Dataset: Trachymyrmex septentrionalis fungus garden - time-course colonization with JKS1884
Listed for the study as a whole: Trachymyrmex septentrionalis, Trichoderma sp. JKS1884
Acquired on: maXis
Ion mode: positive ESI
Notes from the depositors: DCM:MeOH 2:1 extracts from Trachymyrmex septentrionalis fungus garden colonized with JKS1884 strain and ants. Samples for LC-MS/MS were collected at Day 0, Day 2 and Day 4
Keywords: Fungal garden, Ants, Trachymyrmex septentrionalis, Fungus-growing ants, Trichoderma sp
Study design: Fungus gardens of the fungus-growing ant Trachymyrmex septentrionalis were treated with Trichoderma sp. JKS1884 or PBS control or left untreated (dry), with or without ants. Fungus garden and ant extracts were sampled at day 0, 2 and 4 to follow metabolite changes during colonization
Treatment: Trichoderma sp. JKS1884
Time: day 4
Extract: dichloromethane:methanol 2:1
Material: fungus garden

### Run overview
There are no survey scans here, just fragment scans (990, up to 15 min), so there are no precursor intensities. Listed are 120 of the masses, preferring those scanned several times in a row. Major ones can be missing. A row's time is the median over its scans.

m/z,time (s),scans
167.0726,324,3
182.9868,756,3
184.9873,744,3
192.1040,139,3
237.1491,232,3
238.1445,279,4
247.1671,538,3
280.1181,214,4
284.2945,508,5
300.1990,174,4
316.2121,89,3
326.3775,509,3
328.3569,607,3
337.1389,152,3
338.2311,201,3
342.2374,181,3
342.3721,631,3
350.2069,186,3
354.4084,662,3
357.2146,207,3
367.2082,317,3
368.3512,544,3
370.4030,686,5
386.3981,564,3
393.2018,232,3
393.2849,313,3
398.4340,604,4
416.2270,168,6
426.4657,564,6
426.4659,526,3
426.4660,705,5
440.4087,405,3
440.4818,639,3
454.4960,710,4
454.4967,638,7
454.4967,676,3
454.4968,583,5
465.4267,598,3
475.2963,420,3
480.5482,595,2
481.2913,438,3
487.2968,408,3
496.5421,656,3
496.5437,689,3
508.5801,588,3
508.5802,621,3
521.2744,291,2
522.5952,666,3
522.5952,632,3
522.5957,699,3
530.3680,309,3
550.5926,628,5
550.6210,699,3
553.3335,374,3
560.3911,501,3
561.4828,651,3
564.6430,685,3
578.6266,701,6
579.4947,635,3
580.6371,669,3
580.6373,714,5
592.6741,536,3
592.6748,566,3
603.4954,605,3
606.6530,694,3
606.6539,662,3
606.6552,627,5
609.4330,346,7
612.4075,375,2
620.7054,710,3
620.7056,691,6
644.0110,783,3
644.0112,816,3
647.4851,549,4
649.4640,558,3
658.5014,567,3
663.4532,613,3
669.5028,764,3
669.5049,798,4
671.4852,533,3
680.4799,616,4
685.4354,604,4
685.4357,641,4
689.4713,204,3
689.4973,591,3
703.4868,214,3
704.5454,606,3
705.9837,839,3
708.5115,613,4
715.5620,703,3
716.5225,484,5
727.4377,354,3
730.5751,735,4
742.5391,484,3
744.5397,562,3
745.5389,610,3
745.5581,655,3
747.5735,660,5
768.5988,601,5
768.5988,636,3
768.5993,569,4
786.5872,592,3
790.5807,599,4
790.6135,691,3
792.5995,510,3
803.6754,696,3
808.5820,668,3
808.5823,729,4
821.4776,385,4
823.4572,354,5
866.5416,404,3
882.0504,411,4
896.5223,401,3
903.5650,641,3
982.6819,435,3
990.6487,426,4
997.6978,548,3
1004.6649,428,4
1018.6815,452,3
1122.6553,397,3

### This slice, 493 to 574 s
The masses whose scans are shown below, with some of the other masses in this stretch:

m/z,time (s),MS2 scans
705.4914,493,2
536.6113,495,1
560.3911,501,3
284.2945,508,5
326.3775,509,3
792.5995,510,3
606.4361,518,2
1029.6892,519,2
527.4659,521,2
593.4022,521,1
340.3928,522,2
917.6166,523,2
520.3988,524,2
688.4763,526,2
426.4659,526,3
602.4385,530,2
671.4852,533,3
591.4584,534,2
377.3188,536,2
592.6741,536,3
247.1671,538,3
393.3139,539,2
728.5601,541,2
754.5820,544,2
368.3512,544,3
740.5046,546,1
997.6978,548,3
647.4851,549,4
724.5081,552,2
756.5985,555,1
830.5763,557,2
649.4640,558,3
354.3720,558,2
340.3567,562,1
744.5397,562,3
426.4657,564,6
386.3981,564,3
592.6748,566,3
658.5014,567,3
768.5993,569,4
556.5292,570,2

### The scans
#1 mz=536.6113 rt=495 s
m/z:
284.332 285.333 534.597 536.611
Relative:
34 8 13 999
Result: Ion formula C37H78N+; adduct and structure open.
Ranked candidates: 34% N-methyl-N-octadecyloctadecan-1-amine, CCCCCCCCCCCCCCCCCCN(C)CCCCCCCCCCCCCCCCCC as [M+H]+; 19% heptadecyl-dimethyl-octadecylazanium, CCCCCCCCCCCCCCCCCC[N+](C)(C)CCCCCCCCCCCCCCCCC as [M]+; 47% other

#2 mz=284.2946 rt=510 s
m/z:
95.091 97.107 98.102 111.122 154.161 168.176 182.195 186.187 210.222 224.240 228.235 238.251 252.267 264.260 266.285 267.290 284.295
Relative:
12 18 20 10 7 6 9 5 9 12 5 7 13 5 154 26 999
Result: Likely formula C18H37NO ([M+H]+, ion C18H38NO+).
Ranked candidates for C18H37NO [M+H]+: 17% N-octadecylidenehydroxylamine, CCCCCCCCCCCCCCCCCC=NO; 13% N-octadecan-2-ylidenehydroxylamine, CCCCCCCCCCCCCCCCC(C)=NO; 70% other

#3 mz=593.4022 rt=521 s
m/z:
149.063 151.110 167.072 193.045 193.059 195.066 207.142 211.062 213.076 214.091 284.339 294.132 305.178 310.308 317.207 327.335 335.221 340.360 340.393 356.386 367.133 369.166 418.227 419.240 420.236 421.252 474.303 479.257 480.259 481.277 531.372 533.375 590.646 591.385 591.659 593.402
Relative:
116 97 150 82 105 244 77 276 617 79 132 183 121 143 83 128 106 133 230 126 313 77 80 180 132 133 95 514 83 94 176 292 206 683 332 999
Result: Ion formula C32H58NaO8+; adduct and structure open. A better scan would help confirm this.

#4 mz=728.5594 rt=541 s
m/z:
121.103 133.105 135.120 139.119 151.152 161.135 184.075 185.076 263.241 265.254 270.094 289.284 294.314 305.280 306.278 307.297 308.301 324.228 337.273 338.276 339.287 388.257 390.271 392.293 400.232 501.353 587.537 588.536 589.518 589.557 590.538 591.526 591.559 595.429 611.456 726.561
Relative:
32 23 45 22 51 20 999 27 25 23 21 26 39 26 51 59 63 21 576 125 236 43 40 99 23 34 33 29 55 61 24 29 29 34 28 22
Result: Ion formula C41H79NO7P+; adduct and structure open.

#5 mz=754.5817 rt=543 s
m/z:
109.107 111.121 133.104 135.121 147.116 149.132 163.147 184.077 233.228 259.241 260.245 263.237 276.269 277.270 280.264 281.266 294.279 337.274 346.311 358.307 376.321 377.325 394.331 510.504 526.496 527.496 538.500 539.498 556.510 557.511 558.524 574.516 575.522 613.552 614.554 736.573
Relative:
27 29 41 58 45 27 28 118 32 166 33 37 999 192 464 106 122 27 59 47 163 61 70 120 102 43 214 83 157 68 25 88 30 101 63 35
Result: Likely formula C43H79NO9 ([M+H]+, ion C43H80NO9+).

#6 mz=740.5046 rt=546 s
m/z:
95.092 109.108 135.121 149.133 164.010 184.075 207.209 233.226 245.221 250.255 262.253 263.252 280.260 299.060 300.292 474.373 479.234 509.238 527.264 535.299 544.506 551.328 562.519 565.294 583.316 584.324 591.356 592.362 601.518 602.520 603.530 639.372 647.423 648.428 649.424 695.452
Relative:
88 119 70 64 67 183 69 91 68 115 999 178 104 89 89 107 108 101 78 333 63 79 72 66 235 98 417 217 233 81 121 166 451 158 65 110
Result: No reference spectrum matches. No formula scored well. Neutral losses: C2H7N to 695.452. Low-mass fragments fit 149.133 C11H17+.

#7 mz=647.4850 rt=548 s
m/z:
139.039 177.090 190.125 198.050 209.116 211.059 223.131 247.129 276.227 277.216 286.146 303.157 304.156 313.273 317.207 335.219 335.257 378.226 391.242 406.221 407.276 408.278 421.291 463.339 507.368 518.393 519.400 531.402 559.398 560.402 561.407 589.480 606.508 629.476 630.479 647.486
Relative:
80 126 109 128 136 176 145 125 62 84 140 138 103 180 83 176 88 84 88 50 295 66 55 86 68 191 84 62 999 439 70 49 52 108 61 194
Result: Best ion formula, uncertain: C37H68NaO7+.

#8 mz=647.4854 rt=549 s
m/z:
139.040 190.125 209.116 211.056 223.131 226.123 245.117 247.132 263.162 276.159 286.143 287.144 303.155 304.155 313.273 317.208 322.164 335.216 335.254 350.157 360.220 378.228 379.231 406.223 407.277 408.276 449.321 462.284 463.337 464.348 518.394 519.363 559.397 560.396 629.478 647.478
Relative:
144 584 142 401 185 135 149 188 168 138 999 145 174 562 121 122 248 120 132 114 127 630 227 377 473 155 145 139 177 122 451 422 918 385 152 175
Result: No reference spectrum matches. No formula scored well. Neutral losses: H2O to 629.478. Low-mass fragments fit 139.040 C7H7O3+.

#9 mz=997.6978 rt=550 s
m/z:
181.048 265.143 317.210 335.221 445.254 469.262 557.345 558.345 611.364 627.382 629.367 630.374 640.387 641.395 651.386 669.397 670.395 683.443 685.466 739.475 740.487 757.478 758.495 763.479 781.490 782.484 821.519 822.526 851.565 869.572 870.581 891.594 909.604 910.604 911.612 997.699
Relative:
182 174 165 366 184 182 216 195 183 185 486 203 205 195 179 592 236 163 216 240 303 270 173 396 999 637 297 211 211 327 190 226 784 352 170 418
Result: Best ion formula, uncertain: C61H99NaO7P+. This ion alone may not settle the call.

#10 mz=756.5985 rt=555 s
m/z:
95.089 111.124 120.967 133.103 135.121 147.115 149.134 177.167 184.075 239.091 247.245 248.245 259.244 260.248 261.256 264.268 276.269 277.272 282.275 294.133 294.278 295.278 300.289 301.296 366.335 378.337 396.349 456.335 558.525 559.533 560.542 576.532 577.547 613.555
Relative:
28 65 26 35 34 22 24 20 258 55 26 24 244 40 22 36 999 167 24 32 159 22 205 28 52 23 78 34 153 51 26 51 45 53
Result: Likely formula C43H81NO9 ([M+H]+, ion C43H82NO9+).

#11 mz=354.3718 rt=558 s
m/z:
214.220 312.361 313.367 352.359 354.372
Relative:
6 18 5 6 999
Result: Best ion formula, uncertain: C23H48NO+.

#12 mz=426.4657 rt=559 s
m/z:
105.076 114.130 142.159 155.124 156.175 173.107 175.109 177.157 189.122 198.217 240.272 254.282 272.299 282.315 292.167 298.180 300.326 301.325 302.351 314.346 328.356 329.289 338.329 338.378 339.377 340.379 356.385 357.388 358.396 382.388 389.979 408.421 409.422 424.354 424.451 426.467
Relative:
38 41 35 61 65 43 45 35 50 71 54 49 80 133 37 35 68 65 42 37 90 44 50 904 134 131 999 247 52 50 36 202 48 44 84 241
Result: Best ion formula, uncertain: C28H60NO+. A better scan would help confirm this.

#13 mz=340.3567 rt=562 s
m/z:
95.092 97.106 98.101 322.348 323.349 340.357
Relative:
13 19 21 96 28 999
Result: Likely formula C22H45NO ([M+H]+, ion C22H46NO+).
Ranked candidates for C22H45NO [M+H]+: 28% 2-[[(Z)-icos-11-enyl]amino]ethanol, CCCCCCCCC=CCCCCCCCCCCNCCO; 6% 3-(nonadec-1-enylamino)propan-1-ol, CCCCCCCCCCCCCCCCCC=CNCCCO; 3% CCCCCCCCCCCCCCCCC1CCC(O)C(C)N1 (in silico); 63% other

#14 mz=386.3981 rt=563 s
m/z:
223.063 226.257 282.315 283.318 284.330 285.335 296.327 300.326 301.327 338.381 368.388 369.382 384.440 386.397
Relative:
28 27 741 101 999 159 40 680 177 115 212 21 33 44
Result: Best ion formula, uncertain: C24H52NO2+. This ion alone may not settle the call.

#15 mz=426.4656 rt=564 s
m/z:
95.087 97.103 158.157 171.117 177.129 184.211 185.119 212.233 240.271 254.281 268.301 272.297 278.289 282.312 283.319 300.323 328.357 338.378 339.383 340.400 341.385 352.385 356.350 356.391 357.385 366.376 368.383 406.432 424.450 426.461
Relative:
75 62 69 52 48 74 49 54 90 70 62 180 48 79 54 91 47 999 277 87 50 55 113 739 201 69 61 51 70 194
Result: Best ion formula, uncertain: C28H60NO+.

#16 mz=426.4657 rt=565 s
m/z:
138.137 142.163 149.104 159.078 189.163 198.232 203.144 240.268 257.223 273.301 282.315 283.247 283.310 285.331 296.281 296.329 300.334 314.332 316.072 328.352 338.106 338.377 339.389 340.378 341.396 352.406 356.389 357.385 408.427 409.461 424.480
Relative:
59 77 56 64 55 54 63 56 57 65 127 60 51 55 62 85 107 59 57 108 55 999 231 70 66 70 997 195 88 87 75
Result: Best ion formula, uncertain: C28H60NO+.

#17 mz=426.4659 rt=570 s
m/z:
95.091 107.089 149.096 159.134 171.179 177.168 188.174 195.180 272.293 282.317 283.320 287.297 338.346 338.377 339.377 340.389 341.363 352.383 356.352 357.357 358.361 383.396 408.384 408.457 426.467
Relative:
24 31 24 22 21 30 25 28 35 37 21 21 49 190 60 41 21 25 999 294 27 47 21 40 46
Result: Best ion formula, uncertain: C28H60NO+. Much of the strong signal is not assigned to this ion.

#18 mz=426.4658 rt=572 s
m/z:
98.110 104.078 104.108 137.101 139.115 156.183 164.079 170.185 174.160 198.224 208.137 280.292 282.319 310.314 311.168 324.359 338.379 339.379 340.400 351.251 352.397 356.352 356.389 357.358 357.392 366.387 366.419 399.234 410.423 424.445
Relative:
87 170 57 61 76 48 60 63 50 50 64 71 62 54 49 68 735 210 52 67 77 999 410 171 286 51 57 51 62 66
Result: Best ion formula, uncertain: C28H60NO+. Much of the strong signal is not assigned to this ion.

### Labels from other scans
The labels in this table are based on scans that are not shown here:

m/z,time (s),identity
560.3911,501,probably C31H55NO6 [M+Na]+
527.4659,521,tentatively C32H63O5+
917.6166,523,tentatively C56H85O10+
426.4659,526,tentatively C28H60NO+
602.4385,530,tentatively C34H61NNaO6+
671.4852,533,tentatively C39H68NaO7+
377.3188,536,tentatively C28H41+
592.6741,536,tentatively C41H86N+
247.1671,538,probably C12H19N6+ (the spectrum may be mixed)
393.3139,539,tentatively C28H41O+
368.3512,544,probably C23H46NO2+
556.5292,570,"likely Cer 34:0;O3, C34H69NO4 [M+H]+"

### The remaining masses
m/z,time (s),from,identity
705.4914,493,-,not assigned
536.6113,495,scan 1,C37H78N+
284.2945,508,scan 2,probably C18H37NO [M+H]+
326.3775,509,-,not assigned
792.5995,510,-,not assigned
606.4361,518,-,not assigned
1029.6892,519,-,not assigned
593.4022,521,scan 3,probably C32H58NaO8+
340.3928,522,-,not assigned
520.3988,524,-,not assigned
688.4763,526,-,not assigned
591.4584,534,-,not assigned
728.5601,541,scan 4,C41H79NO7P+
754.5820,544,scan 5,probably C43H79NO9 [M+H]+
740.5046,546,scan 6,not assigned
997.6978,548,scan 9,tentatively C61H99NaO7P+
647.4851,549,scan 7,tentatively C37H68NaO7+
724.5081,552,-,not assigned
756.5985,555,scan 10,probably C43H81NO9 [M+H]+
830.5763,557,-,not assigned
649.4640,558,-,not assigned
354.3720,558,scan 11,tentatively C23H48NO+
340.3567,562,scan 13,probably C22H45NO [M+H]+
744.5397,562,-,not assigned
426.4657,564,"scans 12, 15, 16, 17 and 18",tentatively C28H60NO+
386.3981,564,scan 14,tentatively C24H52NO2+
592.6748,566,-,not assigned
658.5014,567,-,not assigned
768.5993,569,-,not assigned